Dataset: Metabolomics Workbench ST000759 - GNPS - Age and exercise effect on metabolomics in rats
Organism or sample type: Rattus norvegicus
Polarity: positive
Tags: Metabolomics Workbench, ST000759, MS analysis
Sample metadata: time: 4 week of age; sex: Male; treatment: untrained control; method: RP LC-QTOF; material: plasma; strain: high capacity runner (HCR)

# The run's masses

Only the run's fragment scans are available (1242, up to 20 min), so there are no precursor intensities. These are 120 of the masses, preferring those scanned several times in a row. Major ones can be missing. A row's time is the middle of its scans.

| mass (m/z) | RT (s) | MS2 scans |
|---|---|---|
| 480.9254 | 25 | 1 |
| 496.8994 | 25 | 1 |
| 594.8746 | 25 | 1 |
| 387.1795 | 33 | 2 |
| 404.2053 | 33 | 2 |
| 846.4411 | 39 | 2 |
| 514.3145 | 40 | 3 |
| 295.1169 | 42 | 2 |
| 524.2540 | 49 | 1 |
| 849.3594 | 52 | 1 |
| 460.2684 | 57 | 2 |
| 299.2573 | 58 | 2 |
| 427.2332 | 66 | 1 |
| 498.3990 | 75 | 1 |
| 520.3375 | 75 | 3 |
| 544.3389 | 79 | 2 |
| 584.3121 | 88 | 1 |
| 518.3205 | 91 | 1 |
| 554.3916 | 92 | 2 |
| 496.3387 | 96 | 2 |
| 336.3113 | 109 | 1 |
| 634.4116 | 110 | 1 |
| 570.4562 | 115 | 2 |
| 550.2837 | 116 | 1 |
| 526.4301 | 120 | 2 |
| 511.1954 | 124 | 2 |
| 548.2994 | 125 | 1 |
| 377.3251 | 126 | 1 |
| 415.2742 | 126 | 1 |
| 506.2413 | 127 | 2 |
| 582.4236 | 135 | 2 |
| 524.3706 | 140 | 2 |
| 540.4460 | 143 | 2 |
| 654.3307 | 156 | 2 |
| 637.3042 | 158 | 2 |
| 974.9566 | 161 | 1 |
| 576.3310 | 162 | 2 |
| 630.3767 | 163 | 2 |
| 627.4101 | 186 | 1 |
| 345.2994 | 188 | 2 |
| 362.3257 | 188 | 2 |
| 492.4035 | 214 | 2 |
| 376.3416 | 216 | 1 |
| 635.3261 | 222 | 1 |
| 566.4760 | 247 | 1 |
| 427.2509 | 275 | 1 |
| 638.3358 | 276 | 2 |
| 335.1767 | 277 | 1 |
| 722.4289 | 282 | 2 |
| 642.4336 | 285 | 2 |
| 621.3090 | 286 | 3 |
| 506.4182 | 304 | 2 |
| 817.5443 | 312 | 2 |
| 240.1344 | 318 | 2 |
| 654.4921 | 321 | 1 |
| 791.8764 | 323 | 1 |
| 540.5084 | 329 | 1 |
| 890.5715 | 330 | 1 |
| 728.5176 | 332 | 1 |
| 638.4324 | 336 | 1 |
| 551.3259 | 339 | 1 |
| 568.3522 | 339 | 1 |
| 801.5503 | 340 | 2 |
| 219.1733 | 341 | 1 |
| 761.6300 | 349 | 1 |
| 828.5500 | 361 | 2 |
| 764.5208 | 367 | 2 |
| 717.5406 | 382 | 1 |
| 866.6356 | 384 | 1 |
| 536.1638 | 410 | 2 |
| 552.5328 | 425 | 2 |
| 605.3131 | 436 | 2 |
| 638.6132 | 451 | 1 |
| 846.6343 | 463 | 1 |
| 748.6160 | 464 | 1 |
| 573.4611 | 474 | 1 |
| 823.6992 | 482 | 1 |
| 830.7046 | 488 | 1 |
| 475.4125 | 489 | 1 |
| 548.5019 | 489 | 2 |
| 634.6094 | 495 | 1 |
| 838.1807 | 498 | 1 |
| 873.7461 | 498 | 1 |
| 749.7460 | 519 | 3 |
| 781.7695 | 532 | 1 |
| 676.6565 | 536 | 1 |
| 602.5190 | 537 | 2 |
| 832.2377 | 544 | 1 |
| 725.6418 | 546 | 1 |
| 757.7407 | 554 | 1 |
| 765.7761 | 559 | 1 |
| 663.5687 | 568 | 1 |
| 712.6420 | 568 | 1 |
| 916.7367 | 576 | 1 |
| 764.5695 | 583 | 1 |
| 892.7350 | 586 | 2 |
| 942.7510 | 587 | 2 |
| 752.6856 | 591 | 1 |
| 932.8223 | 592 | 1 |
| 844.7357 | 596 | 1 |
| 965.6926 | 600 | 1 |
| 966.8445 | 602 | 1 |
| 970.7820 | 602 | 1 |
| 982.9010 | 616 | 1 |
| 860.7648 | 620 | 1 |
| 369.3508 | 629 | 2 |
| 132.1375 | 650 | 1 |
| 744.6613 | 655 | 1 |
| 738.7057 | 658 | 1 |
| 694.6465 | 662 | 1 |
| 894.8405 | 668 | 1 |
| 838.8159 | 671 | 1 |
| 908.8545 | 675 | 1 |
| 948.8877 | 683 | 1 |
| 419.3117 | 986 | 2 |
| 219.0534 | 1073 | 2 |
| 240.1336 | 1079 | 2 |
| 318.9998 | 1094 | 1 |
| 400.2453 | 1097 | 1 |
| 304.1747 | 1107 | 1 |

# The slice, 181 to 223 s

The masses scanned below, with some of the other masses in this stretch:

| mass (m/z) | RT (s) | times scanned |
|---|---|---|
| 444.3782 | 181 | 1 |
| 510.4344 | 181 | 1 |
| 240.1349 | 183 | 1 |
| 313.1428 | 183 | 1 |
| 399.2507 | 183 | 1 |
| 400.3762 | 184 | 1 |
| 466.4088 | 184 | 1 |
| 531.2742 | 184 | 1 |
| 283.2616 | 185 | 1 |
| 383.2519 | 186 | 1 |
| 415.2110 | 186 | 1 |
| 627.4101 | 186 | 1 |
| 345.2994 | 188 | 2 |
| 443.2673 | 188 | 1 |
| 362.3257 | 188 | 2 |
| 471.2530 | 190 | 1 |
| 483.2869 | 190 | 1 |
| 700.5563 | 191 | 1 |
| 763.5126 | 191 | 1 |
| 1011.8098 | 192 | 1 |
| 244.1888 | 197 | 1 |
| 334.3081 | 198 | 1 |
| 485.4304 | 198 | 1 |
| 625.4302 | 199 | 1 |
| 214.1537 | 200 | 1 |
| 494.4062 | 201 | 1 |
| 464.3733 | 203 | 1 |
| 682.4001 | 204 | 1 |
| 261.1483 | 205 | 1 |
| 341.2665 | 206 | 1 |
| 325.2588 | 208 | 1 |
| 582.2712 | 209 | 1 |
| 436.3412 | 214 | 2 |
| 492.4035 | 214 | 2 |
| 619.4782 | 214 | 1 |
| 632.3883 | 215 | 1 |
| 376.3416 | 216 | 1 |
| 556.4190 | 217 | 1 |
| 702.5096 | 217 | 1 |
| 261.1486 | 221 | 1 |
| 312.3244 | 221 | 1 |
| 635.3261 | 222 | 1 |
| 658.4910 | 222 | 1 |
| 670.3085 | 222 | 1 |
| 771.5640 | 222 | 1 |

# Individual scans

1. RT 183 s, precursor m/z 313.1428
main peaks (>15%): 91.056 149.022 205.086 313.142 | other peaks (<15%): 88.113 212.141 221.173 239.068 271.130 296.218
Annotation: Tentative composition C19H21O4+. This ion alone may not settle the call.

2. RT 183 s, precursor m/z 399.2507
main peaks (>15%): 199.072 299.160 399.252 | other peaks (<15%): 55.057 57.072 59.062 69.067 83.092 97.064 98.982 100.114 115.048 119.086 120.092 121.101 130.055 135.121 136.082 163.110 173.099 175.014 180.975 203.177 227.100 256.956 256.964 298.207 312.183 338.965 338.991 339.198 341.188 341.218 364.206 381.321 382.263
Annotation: [M+H]+ of C18H39O7P; a weak lead is Tri(butoxyethyl)phosphate, CCCCOCCOP(=O)(OCCOCCCC)OCCOCCCC or something close to it.

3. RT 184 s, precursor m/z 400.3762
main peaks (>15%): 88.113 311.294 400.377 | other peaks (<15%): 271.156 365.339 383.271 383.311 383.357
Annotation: Ranked ion formulas (unconfirmed): C24H50NO3+, score 0.11. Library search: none.

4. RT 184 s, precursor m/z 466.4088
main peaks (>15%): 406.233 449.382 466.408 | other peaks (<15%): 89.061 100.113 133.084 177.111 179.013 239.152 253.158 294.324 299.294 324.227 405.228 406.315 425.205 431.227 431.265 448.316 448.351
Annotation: Tentative composition C25H56NO6+. A better scan would help confirm this.

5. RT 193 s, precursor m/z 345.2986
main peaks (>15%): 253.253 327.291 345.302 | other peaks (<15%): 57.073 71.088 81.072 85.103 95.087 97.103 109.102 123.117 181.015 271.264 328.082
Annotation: A weak lead: MG 17:0, C20H40O4, [M+H]+. (p = 0.62).
Peaks:
- 345.302 = C20H41O4+ (precursor)
- 327.291 = C20H39O3+ (loss of H2O)
- 271.264 = C17H35O2+ (loss of C3H6O2)
- 253.253 = C17H33O+ (loss of C3H8O3)
- 95.087 = C7H11+

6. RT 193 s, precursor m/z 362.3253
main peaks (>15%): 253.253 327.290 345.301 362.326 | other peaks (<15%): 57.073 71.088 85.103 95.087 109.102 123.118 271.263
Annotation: Appears at about the same time as scan 5, and the two masses fit one molecule, C20H40O4, as [M+H]+ there and [M+NH4]+ here. Probably MG 17:0, C20H40O4, as [M+NH4]+. (p = 0.83).
Peaks:
- 362.326 = C20H44NO4+ (precursor)
- 345.301 = C20H41O4+ (loss of NH3)
- 327.290 = C20H39O3+ (loss of H2O + NH3)
- 271.263 = C17H35O2+ (loss of C3H9NO2)
- 253.253 = C17H33O+

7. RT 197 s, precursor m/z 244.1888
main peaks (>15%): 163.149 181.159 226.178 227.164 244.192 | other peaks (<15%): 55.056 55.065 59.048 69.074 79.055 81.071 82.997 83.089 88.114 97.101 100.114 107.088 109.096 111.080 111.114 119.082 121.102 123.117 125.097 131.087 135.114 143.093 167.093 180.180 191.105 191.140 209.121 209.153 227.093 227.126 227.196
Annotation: Composition C13H26NO3+; not identified further. (p = 1.00).
Peaks:
- 244.192 = C13H26NO3+ (precursor)
- 227.164 = C13H23O3+ (loss of NH3)
- 209.153 = C13H21O2+ (loss of H2O + NH3)
- 181.159 = C12H21O+ (loss of CH5NO2)
- 163.149 = C12H19+
- 131.087 = C10H11+
- 125.097 = C8H13O+
- 123.117 = C9H15+
- 121.102 = C9H13+
- 111.080 = C7H11O+
- 97.101 = C7H13+
- 81.071 = C6H9+
- 79.055 = C6H7+
- 59.048 = C3H7O+

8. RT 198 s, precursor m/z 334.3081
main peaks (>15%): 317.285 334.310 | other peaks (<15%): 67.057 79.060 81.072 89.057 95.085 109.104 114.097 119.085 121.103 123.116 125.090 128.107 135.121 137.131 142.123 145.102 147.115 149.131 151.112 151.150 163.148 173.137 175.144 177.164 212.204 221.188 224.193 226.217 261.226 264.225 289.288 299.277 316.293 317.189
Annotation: Composition C22H40NO+; not identified further. A better scan would help confirm this. (p = 0.93).
Peaks:
- 334.310 = C22H40NO+ (precursor)
- 317.285 = C22H37O+ (loss of NH3)
- 226.217 = C14H28NO+
- 177.164 = C13H21+
- 163.148 = C12H19+
- 151.112 = C10H15O+
- 145.102 = C11H13+
- 142.123 = C8H16NO+
- 123.116 = C9H15+
- 119.085 = C9H11+
- 95.085 = C7H11+

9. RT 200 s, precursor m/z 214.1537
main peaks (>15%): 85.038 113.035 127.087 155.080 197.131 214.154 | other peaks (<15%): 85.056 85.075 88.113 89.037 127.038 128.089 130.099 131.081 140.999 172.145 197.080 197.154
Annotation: Tentative composition C10H20N3O2+. This spectrum alone may not be enough to confirm it.

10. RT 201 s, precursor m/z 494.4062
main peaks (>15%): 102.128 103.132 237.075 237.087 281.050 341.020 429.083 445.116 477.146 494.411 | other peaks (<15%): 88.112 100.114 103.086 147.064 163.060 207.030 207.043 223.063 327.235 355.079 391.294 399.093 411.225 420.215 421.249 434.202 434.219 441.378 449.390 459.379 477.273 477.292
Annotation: Fragments with one fitting formula: 103.086 C4H11N2O+, 102.128 C6H16N+, 88.112 C5H14N+. No confident formula. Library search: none.

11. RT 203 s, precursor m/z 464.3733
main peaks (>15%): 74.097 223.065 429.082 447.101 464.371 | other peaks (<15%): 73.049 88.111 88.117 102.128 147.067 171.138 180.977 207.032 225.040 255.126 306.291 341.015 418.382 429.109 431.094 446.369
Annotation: Reads as siloxane background ion. (p = 0.95)

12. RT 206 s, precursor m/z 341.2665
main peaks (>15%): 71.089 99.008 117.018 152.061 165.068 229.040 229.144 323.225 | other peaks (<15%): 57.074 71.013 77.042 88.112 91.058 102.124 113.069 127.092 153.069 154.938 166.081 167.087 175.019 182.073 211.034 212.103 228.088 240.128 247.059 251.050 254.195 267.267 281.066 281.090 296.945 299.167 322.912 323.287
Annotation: Tentative composition C20H37O4+. A better scan would help confirm this. (p = 0.84).
Peaks:
- 229.144 = C12H21O4+
- 117.018 = C4H5O4+
- 99.008 = C4H3O3+
- 71.013 = C3H3O2+
Chance of each structure for C20H36O4 [M+H]+:
- Bis(2-ethylhexyl), CCCCC(CC)COC(=O)C=CC(=O)OCC(CC)CCCC 9%
- 1-O-pentyl 4-O-undecyl (Z)-but-2-enedioate, CCCCCCCCCCCOC(=O)C=CC(=O)OCCCCC 4%
- 2-Butenedioic acid (2Z)-, dioctyl ester, CCCCCCCCOC(=O)C=CC(=O)OCCCCCCCC 3%
- 4-hexadecoxy-4-oxobut-2-enoic acid, CCCCCCCCCCCCCCCCOC(=O)C=CC(=O)O 3%
- not listed 81%

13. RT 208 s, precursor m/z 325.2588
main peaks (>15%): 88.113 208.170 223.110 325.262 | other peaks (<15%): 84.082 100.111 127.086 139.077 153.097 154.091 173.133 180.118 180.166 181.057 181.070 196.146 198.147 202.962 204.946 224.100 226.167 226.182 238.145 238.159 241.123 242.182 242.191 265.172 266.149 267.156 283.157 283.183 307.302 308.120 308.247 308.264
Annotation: Fragments with one fitting formula: 88.113 C5H14N+, 84.082 C5H10N+. No confident formula. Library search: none.

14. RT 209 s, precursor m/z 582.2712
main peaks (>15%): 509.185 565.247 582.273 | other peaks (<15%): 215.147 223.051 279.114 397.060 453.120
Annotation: Tentative composition C29H46NO7P2+. (p = 0.59).
Peaks:
- 582.273 = C29H46NO7P2+ (precursor)
- 565.247 = C29H43O7P2+ (loss of NH3)
- 509.185 = C25H35O7P2+ (loss of C4H11N)
- 453.120 = C21H27O7P2+

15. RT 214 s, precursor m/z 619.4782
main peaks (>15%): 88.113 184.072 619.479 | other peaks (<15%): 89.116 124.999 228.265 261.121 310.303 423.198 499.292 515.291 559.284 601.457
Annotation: sphingomyelin; SM 28:1;O2; C33H67N2O6P; [M+H]+.
Peaks:
- 619.479 = C33H68N2O6P+ (precursor)
- 88.113 = C5H14N+

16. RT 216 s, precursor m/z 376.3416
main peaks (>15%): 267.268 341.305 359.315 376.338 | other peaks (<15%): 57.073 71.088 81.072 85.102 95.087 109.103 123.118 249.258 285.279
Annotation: Ion C21H46NO4+, likely [M+NH4]+ of C21H42O4; structure open. (p = 1.00). Likely class: Glycerolipids.
Peaks:
- 359.315 = C21H43O4+ (loss of NH3)
- 341.305 = C21H41O3+ (loss of H2O + NH3)
- 285.279 = C18H37O2+ (loss of C3H9NO2)
- 267.268 = C18H35O+

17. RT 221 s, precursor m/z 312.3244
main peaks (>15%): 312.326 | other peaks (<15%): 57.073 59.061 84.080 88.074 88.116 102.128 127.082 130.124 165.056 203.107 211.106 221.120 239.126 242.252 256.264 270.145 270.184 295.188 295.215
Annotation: Mass differences fit C4H8 to 256.264. Fragments with one fitting formula: 102.128 C6H16N+, 84.080 C5H10N+, 59.061 C2H7N2+. No confident formula. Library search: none.

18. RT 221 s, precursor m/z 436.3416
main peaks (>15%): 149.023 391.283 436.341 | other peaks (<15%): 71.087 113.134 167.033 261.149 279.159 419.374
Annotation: Ion C26H46NO4+, likely [M+NH4]+ of C26H42O4; structure open. (p = 0.94). Likely class: Benzene and substituted derivatives.
Peaks:
- 436.341 = C26H46NO4+ (precursor)
- 391.283 = C24H39O4+ (loss of C2H7N)
- 279.159 = C16H23O4+
- 167.033 = C8H7O4+
- 149.023 = C8H5O3+

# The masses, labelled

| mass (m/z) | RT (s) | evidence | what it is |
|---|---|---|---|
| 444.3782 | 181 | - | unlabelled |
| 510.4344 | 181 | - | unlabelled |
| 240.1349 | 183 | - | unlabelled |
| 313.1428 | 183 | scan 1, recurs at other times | tentatively C19H21O4+ (perhaps background, or a peak's tail) |
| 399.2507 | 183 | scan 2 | tentatively Tri(butoxyethyl)phosphate or an isomer, C18H39O7P [M+H]+, usually a lab contaminant |
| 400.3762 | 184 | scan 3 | unlabelled |
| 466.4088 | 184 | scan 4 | tentatively C25H56NO6+ |
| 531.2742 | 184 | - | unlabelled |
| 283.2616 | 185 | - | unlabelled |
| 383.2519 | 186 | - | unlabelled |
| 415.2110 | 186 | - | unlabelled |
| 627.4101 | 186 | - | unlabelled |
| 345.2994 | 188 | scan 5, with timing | probably [M+H]+ of the molecule that gives 362.3257 (likely MG 17:0) |
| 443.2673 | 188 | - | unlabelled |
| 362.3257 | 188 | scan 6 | likely MG 17:0, C20H40O4 [M+NH4]+ |
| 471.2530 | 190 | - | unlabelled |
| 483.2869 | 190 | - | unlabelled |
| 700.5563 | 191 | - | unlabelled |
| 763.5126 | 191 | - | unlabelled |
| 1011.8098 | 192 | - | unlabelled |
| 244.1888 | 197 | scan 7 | C13H26NO3+ |
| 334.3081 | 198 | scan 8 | probably C22H40NO+ |
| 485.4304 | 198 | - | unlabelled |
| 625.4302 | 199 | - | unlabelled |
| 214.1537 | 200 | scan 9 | tentatively C10H20N3O2+ |
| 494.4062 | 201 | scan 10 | unlabelled |
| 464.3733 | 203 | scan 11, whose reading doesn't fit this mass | unlabelled |
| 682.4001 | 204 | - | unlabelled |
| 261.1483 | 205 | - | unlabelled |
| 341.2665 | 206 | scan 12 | tentatively C20H37O4+ |
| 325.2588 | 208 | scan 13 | unlabelled |
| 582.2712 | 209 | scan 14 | tentatively C29H46NO7P2+ |
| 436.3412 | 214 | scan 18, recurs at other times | probably C26H42O4 [M+NH4]+ (perhaps background, or a peak's tail) |
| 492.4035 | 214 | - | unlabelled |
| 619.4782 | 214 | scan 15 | SM 28:1;O2, C33H67N2O6P [M+H]+ |
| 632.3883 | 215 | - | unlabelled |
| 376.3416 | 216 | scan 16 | probably C21H42O4 [M+NH4]+ |
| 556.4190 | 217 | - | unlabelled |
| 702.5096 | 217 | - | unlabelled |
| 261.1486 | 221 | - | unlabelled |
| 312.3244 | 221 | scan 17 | unlabelled |
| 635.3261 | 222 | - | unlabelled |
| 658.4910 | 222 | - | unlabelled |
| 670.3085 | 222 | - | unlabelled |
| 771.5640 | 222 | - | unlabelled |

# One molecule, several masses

- At 188 s, 2 masses probably come from one molecule, likely MG 17:0 (C20H40O4): 362.3257 [M+NH4]+ and 345.2994 [M+H]+.